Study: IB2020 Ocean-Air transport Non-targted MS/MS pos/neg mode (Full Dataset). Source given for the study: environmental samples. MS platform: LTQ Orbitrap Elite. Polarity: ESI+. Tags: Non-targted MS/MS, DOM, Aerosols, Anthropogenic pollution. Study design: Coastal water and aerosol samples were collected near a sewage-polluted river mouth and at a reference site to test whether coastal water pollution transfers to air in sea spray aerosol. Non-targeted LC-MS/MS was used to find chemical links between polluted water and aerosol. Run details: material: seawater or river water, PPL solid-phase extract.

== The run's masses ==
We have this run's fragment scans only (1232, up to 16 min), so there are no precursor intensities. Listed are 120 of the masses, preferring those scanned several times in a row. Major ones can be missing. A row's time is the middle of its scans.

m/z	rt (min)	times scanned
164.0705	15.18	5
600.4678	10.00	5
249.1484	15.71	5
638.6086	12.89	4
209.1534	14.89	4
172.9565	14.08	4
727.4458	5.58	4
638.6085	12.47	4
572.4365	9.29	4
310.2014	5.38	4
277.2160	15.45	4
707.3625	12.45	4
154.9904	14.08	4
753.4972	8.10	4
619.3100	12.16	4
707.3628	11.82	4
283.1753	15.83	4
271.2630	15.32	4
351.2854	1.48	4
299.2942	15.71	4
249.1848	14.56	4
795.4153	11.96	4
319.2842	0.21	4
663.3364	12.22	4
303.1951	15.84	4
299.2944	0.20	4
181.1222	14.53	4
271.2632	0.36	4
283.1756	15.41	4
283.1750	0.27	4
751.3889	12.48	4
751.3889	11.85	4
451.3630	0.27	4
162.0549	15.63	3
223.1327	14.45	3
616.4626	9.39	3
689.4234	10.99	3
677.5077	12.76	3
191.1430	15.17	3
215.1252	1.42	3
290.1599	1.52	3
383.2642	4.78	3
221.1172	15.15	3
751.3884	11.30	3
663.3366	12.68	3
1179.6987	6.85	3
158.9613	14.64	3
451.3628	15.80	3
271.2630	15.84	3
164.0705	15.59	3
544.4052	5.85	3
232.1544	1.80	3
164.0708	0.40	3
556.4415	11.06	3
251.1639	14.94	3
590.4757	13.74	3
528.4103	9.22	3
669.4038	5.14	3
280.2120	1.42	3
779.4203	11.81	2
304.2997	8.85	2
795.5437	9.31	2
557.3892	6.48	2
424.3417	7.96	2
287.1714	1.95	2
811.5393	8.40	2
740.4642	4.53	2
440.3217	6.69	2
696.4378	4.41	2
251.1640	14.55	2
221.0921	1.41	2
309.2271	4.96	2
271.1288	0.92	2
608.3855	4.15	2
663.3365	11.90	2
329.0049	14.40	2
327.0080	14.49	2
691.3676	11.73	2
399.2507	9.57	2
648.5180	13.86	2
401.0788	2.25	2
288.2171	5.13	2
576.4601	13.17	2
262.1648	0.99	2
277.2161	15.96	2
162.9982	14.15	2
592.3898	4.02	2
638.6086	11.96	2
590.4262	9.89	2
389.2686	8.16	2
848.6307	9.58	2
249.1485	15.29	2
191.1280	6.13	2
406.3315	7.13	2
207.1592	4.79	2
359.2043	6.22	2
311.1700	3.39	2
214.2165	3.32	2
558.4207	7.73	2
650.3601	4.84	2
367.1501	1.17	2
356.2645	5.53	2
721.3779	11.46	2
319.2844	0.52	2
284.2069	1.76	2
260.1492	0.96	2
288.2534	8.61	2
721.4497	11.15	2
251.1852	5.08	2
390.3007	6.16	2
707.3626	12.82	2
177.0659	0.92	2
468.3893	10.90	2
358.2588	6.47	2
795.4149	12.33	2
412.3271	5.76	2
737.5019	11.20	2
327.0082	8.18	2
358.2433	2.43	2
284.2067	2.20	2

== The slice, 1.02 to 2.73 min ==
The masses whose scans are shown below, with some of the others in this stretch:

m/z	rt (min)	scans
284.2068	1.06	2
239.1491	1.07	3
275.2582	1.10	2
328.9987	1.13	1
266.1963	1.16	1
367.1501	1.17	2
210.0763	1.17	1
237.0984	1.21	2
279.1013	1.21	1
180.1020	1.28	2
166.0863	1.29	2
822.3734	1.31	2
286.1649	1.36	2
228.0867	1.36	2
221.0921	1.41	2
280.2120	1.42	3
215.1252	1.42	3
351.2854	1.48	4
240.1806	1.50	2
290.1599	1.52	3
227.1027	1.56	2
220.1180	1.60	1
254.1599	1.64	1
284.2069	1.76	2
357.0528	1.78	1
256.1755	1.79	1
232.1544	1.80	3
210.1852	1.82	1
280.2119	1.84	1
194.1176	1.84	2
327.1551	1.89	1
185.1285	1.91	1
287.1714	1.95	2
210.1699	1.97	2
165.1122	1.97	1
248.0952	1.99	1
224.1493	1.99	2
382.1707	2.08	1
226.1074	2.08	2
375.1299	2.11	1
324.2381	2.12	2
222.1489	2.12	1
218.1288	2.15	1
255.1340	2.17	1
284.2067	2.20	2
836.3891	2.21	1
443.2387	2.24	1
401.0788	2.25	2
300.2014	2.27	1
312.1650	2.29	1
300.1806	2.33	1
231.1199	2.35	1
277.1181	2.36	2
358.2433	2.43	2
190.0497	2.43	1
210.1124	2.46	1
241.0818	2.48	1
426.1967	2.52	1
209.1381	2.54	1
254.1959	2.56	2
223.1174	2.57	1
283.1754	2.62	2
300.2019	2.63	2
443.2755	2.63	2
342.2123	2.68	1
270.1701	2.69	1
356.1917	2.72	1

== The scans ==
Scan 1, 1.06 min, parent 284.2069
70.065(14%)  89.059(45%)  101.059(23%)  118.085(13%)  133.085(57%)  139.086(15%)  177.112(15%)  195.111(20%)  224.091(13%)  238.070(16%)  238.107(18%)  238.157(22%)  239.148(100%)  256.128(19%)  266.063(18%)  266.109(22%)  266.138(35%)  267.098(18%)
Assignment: Composition C12H30NO6+; not identified further. This scan alone may not settle the call.

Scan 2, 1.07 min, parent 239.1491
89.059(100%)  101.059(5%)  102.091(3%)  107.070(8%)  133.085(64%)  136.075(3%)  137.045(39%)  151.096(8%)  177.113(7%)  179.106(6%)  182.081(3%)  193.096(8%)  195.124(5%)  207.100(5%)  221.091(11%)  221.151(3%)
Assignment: Low-mass fragments fit 151.096 C6H15O4+, 137.045 C5H5N4O+, 133.085 C6H13O3+, 107.070 C4H11O3+, 89.059 C4H9O2+. Possible markers: 133.085 (polyethylene glycol unit), 89.059 (polyethylene glycol unit). No formula scored well. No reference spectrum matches.

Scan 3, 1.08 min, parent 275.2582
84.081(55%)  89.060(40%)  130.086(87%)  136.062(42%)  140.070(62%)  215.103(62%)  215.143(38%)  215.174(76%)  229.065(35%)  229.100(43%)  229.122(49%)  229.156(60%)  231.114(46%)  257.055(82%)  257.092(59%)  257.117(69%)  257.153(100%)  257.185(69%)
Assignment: Low-mass fragments fit 89.060 C4H9O2+. Possible markers: 89.060 (polyethylene glycol unit). No formula scored well. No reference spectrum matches.

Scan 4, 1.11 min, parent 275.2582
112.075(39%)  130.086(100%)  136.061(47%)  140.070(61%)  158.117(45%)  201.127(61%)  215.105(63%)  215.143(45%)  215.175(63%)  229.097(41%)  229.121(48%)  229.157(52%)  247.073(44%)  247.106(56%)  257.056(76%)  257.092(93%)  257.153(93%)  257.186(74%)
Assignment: No formula scored well. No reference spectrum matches.

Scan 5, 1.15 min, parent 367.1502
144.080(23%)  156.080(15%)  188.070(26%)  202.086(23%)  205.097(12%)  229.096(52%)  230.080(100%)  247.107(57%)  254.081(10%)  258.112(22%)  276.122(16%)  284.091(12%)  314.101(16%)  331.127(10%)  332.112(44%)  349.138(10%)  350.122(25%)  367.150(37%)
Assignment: Likely 1-beta-D-Glucopyranosyl-L-tryptophan, NC(Cc1cn(C2OC(CO)C(O)C(O)C2O)c2ccccc12)C(=O)O or a close isomer (C17H22N2O7, [M+H]+).
Peak assignments: 144.080 C10H10N+ | 156.080 C11H10N+ | 188.070 C11H10NO2+ loss of C6H13NO5 | 202.086 C12H12NO2+ loss of C5H11NO5 | 205.097 C11H13N2O2+ loss of C6H10O5 | 229.096 C13H13N2O2+ loss of C4H10O5 | 230.080 C13H12NO3+ loss of C4H11NO4 | 247.107 C13H15N2O3+ loss of C4H8O4 | 254.081 C15H12NO3+ | 258.112 C15H16NO3+ loss of C2H7NO4 | 276.122 C15H18NO4+ loss of C2H5NO3 | 284.091 C16H14NO4+ | 314.101 C17H16NO5+ loss of 2 H2O + NH3 | 331.127 C17H19N2O5+ loss of 2 H2O | 332.112 C17H18NO6+ loss of H2O + NH3 | 349.138 C17H21N2O6+ loss of H2O | 350.122 C17H20NO7+ loss of NH3 | 367.150 precursor

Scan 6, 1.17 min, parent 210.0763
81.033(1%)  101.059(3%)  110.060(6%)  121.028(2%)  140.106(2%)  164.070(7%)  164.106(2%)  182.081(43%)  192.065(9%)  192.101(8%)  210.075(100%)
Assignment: Likely formula C10H11NO4 ([M+H]+, ion C10H12NO4+).
Peak assignments: 101.059 C5H9O2+ loss of C5H3NO2 | 110.060 C6H8NO+ loss of C4H4O3 | 164.070 C9H10NO2+ loss of CH2O2 | 182.081 C9H12NO3+ loss of CO | 192.065 C10H10NO3+ loss of H2O | 210.075 precursor

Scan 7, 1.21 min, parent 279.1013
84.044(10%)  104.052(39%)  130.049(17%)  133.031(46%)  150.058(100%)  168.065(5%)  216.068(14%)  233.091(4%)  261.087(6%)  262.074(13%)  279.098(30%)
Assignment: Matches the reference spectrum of gamma-Glutamylmethionine. Formula C10H18N2O5S, ion [M+H]+, structure CSCCC(N=C(O)CCC(N)C(=O)O)C(=O)O.
Peak assignments: 84.044 C4H6NO+ loss of C6H13NO4S | 104.052 C4H10NS+ loss of C6H9NO5 | 130.049 C5H8NO3+ loss of C5H11NO2S | 133.031 C5H9O2S+ (*C(CCSC)C(=O)O) | 150.058 C5H12NO2S+ loss of C5H7NO3 | 168.065 C8H10NO3+ | 216.068 C9H14NO3S+ loss of CH5NO2 | 262.074 C10H16NO5S+ loss of NH3 | 279.098 precursor

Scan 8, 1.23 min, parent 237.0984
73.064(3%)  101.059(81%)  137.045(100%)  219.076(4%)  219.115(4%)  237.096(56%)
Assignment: [M+H]+ of C10H12N4O3, probably Didanosine, O=c1nc[nH]c2c1ncn2C1CCC(CO)O1. Likely class: Purine nucleosides.
Structure candidates for C10H12N4O3 [M+H]+, most likely first: Didanosine, O=c1nc[nH]c2c1ncn2C1CCC(CO)O1: 0.72 | CC1OC(n2ncc3c(=O)[nH]cnc32)CC1O: 0.05 | O=c1[nH]ncc2c1ncn2C1CCC(CO)O1: 0.03 | other: 0.20
Peak assignments: 101.059 C5H9O2+ (*C1CCC(CO)O1) | 137.045 C5H5N4O+ (*n1cnc2c(=O)nc[nH]c21) | 237.096 precursor

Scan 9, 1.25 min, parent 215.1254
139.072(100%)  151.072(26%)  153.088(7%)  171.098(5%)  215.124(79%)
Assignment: Tentatively 2-N,4-N-bis(methoxymethyl)-1,3,5-triazine-2,4,6-triamine, COCNc1nc(N)nc(NCOC)n1 or a related isomer (C7H14N6O2, [M+H]+).

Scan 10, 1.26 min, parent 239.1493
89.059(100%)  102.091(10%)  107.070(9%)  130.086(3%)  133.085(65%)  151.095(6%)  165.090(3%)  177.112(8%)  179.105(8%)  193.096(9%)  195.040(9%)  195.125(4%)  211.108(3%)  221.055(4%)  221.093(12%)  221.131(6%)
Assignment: Likely formula C10H22O6 ([M+H]+, ion C10H23O6+).
Structure candidates for C10H22O6 [M+H]+, most likely first: pentaethylene glycol, OCCOCCOCCOCCOCCO: 0.42 | other: 0.58
Peak assignments: 89.059 C4H9O2+ loss of C6H14O4 | 107.070 C4H11O3+ loss of C6H12O3 | 133.085 C6H13O3+ loss of C4H10O3 | 151.095 C6H15O4+ loss of C4H8O2 | 177.112 C8H17O4+ loss of C2H6O2

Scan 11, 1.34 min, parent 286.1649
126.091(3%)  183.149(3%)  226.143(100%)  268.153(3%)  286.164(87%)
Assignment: Composition C14H24NO5+; not identified further.
Peak assignments: 226.143 C12H20NO3+ loss of C2H4O2 | 286.164 precursor

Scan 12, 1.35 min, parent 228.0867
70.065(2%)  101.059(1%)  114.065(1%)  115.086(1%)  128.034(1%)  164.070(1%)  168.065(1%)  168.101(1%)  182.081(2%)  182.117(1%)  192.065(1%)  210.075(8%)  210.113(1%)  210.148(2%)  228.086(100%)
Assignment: Likely formula C10H13NO5 ([M+H]+, ion C10H14NO5+).
Peak assignments: 70.065 C4H8N+ loss of C6H6O5 | 101.059 C5H9O2+ loss of C5H5NO3 | 128.034 C5H6NO3+ loss of C5H8O2 | 164.070 C9H10NO2+ loss of CH2O2 + H2O | 168.065 C8H10NO3+ loss of C2H4O2 | 182.081 C9H12NO3+ loss of CH2O2 | 192.065 C10H10NO3+ loss of 2 H2O | 210.075 C10H12NO4+ loss of H2O | 228.086 precursor

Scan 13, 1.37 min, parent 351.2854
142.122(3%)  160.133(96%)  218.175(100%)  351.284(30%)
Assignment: Likely formula C17H38N2O5 ([M+H]+, ion C17H39N2O5+).
Structure candidates for C17H38N2O5 [M+H]+, most likely first: CC(O)COC(C)CN(CCN(CC(C)O)CC(C)O)CC(C)O: 0.57 | other: 0.43
Peak assignments: 160.133 C8H18NO2+ loss of C9H21NO3 | 218.175 C11H24NO3+ loss of C6H15NO2 | 351.284 precursor

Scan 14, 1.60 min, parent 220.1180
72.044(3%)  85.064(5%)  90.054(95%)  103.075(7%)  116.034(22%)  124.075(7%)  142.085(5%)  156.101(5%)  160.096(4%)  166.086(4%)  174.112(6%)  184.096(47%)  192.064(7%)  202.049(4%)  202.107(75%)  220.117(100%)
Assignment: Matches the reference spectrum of pantothenic acid. Formula C9H17NO5, ion [M+H]+, structure CC(C)(CO)C(O)C(=O)NCCC(=O)O.
Peak assignments: 72.044 C3H6NO+ loss of C6H12O4 | 85.064 C5H9O+ loss of C4H9NO4 | 90.054 C3H8NO2+ loss of C6H10O3 | 103.075 C5H11O2+ (*C(O)C(C)(C)CO) | 116.034 C4H6NO3+ (*C(=O)NCCC(=O)O) | 124.075 C7H10NO+ | 142.085 C7H12NO2+ loss of C2H6O3 | 156.101 C8H14NO2+ loss of CH2O2 + H2O | 160.096 C7H14NO3+ (*CNC(=O)C(O)C(C)(C)CO) | 166.086 C9H12NO2+ loss of 3 H2O | 174.112 C8H16NO3+ loss of CH2O2 | 184.096 C9H14NO3+ loss of 2 H2O | 202.107 C9H16NO4+ loss of H2O | 220.117 precursor

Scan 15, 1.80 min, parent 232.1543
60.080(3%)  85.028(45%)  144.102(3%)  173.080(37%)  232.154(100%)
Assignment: CAR 4:0, C11H21NO4, [M+H]+ (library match).
Peak assignments: 60.080 C3H10N+ loss of C8H12O4 | 85.028 C4H5O2+ loss of C7H17NO2 | 144.102 C7H14NO2+ loss of C4H8O2 | 173.080 C8H13O4+ loss of C3H9N | 232.154 precursor

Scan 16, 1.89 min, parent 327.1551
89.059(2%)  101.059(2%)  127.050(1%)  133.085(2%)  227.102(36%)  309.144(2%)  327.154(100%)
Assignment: Composition C15H23N2O6+; not identified further.
Peak assignments: 89.059 C4H9O2+ | 101.059 C5H9O2+ | 133.085 C6H13O3+ loss of C9H10N2O3 | 227.102 C10H15N2O4+ loss of C5H8O2 | 309.144 C15H21N2O5+ loss of H2O | 327.154 precursor

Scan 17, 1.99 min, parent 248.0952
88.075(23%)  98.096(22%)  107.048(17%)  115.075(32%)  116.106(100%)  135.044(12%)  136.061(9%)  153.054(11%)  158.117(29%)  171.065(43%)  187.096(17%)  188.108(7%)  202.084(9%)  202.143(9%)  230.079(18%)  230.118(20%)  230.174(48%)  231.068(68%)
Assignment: Best ion formula, uncertain: C10H18NO4S+.
Peak assignments: 88.075 C4H10NO+ loss of C6H8O3S | 98.096 C6H12N+ loss of C4H6O4S | 107.048 C7H7O+ | 115.075 C6H11O2+ loss of C4H7NO2S | 116.106 C6H14NO+ loss of C4H4O3S | 135.044 C8H7O2+ | 153.054 C8H9O3+ | 158.117 C8H16NO2+ loss of C2H2O2S | 171.065 C8H11O4+ loss of C2H7NS | 187.096 C9H15O4+ loss of CH3NS | 231.068 C10H15O4S+ loss of NH3

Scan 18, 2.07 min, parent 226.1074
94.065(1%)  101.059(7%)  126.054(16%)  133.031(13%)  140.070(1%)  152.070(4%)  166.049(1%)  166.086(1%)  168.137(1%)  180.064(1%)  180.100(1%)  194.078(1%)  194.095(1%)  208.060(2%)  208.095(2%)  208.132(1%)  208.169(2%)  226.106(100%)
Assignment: Composition C11H16NO4+; not identified further.
Structure candidates for C11H15NO4 [M+H]+, most likely first: 5-(3-hydroxy-2-methyl-4-oxo-1-pyridinyl)pentanoic acid, Cc1c(O)c(=O)ccn1CCCCC(=O)O: 0.11 | ethyl 3-(3-hydroxy-2-methyl-4-oxo-1-pyridinyl)propanoate, CCOC(=O)CCn1ccc(=O)c(O)c1C: 0.07 | Cc1c(O)c(=O)ccn1C1CCC(CO)O1: 0.04 | other: 0.78
Peak assignments: 94.065 C6H8N+ loss of C5H8O4 | 101.059 C5H9O2+ loss of C6H7NO2 | 126.054 C6H8NO2+ loss of C5H8O2 | 152.070 C8H10NO2+ loss of C3H6O2 | 166.086 C9H12NO2+ loss of C2H4O2 | 180.064 C9H10NO3+ loss of C2H6O | 180.100 C10H14NO2+ loss of CH2O2 | 208.095 C11H14NO3+ loss of H2O | 226.106 precursor

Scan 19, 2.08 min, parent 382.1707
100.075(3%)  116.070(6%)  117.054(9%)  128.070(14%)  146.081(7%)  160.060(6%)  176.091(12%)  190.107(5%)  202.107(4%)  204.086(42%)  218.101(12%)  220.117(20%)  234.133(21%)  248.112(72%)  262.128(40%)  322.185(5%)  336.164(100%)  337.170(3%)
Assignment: Composition C15H28NO10+; not identified further.
Peak assignments: 116.070 C5H10NO2+ | 117.054 C5H9O3+ | 128.070 C6H10NO2+ | 146.081 C6H12NO3+ | 160.060 C6H10NO4+ | 176.091 C7H14NO4+ | 190.107 C8H16NO4+ loss of C7H12O6 | 202.107 C9H16NO4+ loss of C6H12O6 | 204.086 C8H14NO5+ loss of C7H14O5 | 218.101 C9H16NO5+ loss of C6H12O5 | 220.117 C9H18NO5+ loss of C6H10O5 | 234.133 C10H20NO5+ loss of C5H8O5 | 248.112 C10H18NO6+ loss of C5H10O4 | 262.128 C11H20NO6+ loss of C4H8O4 | 336.164 C14H26NO8+ loss of CH2O2

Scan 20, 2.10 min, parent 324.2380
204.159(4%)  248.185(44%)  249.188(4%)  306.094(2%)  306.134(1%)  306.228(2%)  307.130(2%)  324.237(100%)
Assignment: Likely formula C15H33NO6 ([M+H]+, ion C15H34NO6+).
Structure candidates for C15H33NO6 [M+H]+, most likely first: CC(O)COCCN(CCOCC(C)O)CCOCC(C)O: 0.28 | Tris(2-(2-methoxyethoxy)ethyl)amine, COCCOCCN(CCOCCOC)CCOCCOC: 0.19 | OCCCOCCN(CCOCCCO)CCOCCCO: 0.11 | CC(CO)OCCN(CCOC(C)CO)CCOC(C)CO: 0.09 | other: 0.33
Peak assignments: 204.159 C10H22NO3+ loss of C5H12O3 | 248.185 C12H26NO4+ loss of C3H8O2 | 324.237 precursor

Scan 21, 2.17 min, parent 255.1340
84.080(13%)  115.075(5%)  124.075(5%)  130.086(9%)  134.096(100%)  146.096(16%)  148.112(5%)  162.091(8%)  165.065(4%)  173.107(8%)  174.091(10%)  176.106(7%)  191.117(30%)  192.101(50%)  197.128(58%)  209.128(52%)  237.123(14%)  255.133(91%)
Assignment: Likely formula C12H18N2O4 ([M+H]+, ion C12H19N2O4+).
Structure candidates for C12H18N2O4 [M+H]+, most likely first: pyrraline, NC(CCCCn1c(C=O)ccc1CO)C(=O)O: 0.09 | NC(CCCCn1cccc1C(=O)CO)C(=O)O (in silico): 0.05 | other: 0.86
Peak assignments: 84.080 C5H10N+ loss of C7H9NO4 | 115.075 C6H11O2+ loss of C6H8N2O2 | 124.075 C7H10NO+ loss of C5H9NO3 | 130.086 C6H12NO2+ loss of C6H7NO2 | 134.096 C9H12N+ loss of C3H7NO4 | 146.096 C10H12N+ loss of C2H7NO4 | 148.112 C10H14N+ loss of C2H5NO4 | 162.091 C10H12NO+ loss of C2H7NO3 | 165.065 C8H9N2O2+ loss of C4H10O2 | 173.107 C11H13N2+ | 174.091 C11H12NO+ | 176.106 C11H14NO+ loss of CH5NO3 | 191.117 C11H15N2O+ loss of CH2O2 + H2O | 192.101 C11H14NO2+ loss of CH5NO2 | 197.128 C10H17N2O2+ loss of C2H2O2 | 209.128 C11H17N2O2+ loss of CH2O2 | 237.123 C12H17N2O3+ loss of H2O | 255.133 precursor

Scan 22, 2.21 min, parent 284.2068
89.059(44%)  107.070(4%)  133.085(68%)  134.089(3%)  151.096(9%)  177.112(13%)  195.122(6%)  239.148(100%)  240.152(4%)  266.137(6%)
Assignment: Likely formula C12H26O6 ([M+NH4]+, ion C12H30NO6+).
Structure candidates for C12H26O6 [M+NH4]+, most likely first: 3,6,9,12,15-Pentaoxaheptadecan-1-ol, CCOCCOCCOCCOCCOCCO: 0.52 | other: 0.48
Peak assignments: 89.059 C4H9O2+ | 107.070 C4H11O3+ loss of C8H19NO3 | 133.085 C6H13O3+ | 151.096 C6H15O4+ loss of C6H15NO2 | 195.122 C8H19O5+ loss of C4H11NO | 239.148 C10H23O6+ loss of C2H7N

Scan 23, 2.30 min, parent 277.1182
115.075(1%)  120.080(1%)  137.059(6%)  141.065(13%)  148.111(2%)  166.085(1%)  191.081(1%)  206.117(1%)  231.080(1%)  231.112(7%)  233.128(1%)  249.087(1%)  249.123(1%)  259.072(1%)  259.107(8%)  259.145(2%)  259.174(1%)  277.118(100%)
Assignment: Likely formula C14H16N2O4 ([M+H]+, ion C14H17N2O4+).
Peak assignments: 115.075 C6H11O2+ loss of C8H6N2O2 | 120.080 C8H10N+ loss of C6H7NO4 | 137.059 C8H9O2+ loss of C6H8N2O2 | 141.065 C6H9N2O2+ loss of C8H8O2 | 148.111 C10H14N+ loss of C4H3NO4 | 166.085 C9H12NO2+ loss of C5H5NO2 | 191.081 C10H11N2O2+ loss of C4H6O2 | 206.117 C12H16NO2+ loss of C2HNO2 | 231.112 C13H15N2O2+ loss of CH2O2 | 233.128 C13H17N2O2+ loss of CO2 | 249.123 C13H17N2O3+ loss of CO | 259.107 C14H15N2O3+ loss of H2O | 277.118 precursor

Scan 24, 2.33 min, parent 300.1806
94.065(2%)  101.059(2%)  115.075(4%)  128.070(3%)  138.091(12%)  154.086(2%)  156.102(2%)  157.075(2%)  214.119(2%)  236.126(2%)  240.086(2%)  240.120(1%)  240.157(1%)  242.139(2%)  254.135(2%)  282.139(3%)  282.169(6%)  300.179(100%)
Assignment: Composition C15H26NO5+; not identified further.
Peak assignments: 94.065 C6H8N+ | 101.059 C5H9O2+ loss of C10H17NO3 | 115.075 C6H11O2+ loss of C9H15NO3 | 128.070 C6H10NO2+ loss of C9H16O3 | 138.091 C8H12NO+ loss of C7H14O4 | 154.086 C8H12NO2+ loss of C7H14O3 | 156.102 C8H14NO2+ loss of C7H12O3 | 236.126 C13H18NO3+ | 282.169 C15H24NO4+ loss of H2O | 300.179 precursor

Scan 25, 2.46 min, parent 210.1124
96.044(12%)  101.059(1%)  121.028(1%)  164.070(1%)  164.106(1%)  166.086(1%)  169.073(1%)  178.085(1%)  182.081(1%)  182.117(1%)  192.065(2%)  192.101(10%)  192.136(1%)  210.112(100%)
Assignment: Composition C11H16NO3+; not identified further.
Peak assignments: 96.044 C5H6NO+ loss of C6H10O2 | 101.059 C5H9O2+ loss of C6H7NO | 121.028 C7H5O2+ loss of C4H11NO | 164.070 C9H10NO2+ loss of C2H6O | 164.106 C10H14NO+ loss of CH2O2 | 166.086 C9H12NO2+ loss of C2H4O | 178.085 C10H12NO2+ loss of CH4O | 182.081 C9H12NO3+ loss of C2H4 | 182.117 C10H16NO2+ loss of CO | 192.101 C11H14NO2+ loss of H2O | 210.112 precursor

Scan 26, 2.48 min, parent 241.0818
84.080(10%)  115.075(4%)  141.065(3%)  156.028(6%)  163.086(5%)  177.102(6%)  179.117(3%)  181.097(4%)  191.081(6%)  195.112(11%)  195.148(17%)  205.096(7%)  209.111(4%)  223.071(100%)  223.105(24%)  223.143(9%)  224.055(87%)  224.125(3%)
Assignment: Formula only (level 4): C10H12N2O5, [M+H]+.
Peak assignments: 84.080 C5H10N+ loss of C5H3NO5 | 115.075 C6H11O2+ loss of C4H2N2O3 | 156.028 C6H6NO4+ loss of C4H7NO | 163.086 C9H11N2O+ loss of CH2O4 | 223.071 C10H11N2O4+ loss of H2O | 224.055 C10H10NO5+ loss of NH3

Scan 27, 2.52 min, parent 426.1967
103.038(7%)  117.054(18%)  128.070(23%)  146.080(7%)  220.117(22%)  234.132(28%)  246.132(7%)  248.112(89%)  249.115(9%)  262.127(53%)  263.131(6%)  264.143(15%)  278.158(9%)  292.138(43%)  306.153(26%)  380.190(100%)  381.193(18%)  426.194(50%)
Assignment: Composition C17H32NO11+; not identified further.
Peak assignments: 103.038 C4H7O3+ | 117.054 C5H9O3+ | 128.070 C6H10NO2+ | 146.080 C6H12NO3+ | 220.117 C9H18NO5+ | 234.132 C10H20NO5+ loss of C7H12O6 | 246.132 C11H20NO5+ loss of C6H12O6 | 248.112 C10H18NO6+ loss of C7H14O5 | 262.127 C11H20NO6+ loss of C6H12O5 | 264.143 C11H22NO6+ loss of C6H10O5 | 278.158 C12H24NO6+ loss of C5H8O5 | 292.138 C12H22NO7+ loss of C5H10O4 | 306.153 C13H24NO7+ loss of C4H8O4 | 380.190 C16H30NO9+ loss of CH2O2 | 426.194 precursor

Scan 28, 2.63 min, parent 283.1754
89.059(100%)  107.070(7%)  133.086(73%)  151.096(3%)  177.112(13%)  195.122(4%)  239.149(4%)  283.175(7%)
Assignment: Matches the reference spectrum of Hexaethylene glycol. Formula C12H26O7, ion [M+H]+, structure OCCOCCOCCOCCOCCOCCO.
Peak assignments: 89.059 C4H9O2+ (*CCOCCO) | 133.086 C6H13O3+ (*CCOCCOCCO) | 151.096 C6H15O4+ (*OCCOCCOCCO) | 177.112 C8H17O4+ (*CCOCCOCCOCCO) | 195.122 C8H19O5+ (*OCCOCCOCCOCCO) | 239.149 C10H23O6+ loss of C2H4O | 283.175 precursor

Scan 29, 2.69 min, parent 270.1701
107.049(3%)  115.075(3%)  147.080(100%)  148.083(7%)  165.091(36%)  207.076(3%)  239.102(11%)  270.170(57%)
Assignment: Likely formula C14H20O4 ([M+NH4]+, ion C14H24NO4+).
Peak assignments: 147.080 C10H11O+ | 165.091 C10H13O2+ loss of C4H11NO2 | 270.170 precursor

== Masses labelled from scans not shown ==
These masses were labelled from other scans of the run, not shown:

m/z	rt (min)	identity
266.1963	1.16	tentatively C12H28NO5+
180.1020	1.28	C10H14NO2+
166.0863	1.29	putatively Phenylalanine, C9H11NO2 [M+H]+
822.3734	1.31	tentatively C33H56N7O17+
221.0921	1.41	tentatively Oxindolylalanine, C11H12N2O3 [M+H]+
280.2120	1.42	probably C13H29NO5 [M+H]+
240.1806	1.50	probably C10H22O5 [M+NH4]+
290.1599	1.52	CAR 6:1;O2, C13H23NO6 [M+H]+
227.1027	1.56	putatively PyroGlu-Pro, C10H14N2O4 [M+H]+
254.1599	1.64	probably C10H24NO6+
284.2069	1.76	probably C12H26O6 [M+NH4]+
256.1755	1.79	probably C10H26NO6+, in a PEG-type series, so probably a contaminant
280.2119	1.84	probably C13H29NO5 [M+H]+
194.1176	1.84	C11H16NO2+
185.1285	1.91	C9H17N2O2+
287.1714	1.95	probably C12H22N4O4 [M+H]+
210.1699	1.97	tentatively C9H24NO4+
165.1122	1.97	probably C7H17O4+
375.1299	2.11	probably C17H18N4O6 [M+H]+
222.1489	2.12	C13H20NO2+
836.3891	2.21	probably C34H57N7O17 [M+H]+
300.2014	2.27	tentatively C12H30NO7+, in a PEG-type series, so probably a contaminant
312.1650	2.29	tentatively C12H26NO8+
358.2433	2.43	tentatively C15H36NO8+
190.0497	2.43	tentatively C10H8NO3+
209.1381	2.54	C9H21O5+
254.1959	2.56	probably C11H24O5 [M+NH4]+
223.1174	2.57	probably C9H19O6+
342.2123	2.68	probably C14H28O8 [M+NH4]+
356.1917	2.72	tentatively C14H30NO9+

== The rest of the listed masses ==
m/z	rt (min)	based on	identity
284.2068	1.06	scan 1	probably C12H30NO6+
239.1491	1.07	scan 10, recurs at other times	probably C10H22O6 [M+H]+ (perhaps background, or a peak's tail)
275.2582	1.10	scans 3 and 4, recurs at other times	unknown (perhaps background, or a peak's tail)
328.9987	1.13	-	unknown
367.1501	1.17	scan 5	likely 1-beta-D-Glucopyranosyl-L-tryptophan or an isomer, C17H22N2O7 [M+H]+
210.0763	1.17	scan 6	probably C10H11NO4 [M+H]+
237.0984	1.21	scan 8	likely Didanosine, C10H12N4O3 [M+H]+
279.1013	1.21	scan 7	putatively gamma-Glutamylmethionine, C10H18N2O5S [M+H]+
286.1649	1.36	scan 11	C14H24NO5+
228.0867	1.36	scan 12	probably C10H13NO5 [M+H]+
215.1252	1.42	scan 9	tentatively 2-N,4-N-bis(methoxymethyl)-1,3,5-triazine-2,4,6-triamine or an isomer, C7H14N6O2 [M+H]+, usually a lab contaminant
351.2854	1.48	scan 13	probably C17H38N2O5 [M+H]+
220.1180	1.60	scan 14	putatively pantothenic acid, C9H17NO5 [M+H]+
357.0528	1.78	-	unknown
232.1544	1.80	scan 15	putatively CAR 4:0, C11H21NO4 [M+H]+
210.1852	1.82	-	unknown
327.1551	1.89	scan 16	C15H23N2O6+
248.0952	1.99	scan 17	tentatively C10H18NO4S+
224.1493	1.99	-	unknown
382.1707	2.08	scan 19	C15H28NO10+
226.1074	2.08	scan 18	C11H16NO4+
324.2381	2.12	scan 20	probably C15H33NO6 [M+H]+
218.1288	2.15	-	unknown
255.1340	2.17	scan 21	probably C12H18N2O4 [M+H]+
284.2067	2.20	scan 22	probably C12H26O6 [M+NH4]+
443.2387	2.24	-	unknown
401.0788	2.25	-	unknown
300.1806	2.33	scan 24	C15H26NO5+
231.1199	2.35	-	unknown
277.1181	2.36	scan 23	probably C14H16N2O4 [M+H]+
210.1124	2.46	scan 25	C11H16NO3+
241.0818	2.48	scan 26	probably C10H12N2O5 [M+H]+
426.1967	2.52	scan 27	C17H32NO11+
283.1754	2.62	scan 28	putatively Hexaethylene glycol, C12H26O7 [M+H]+, usually a lab contaminant
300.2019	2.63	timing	probably [M+NH4]+ of the molecule that gives 283.1754 (putatively Hexaethylene glycol), usually a lab contaminant
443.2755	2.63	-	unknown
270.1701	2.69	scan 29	probably C14H20O4 [M+NH4]+

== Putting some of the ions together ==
- At 2.62 min, 2 masses probably come from one molecule, putatively Hexaethylene glycol (C12H26O7), usually a lab contaminant: 283.1754 [M+H]+ and 300.2019 [M+NH4]+.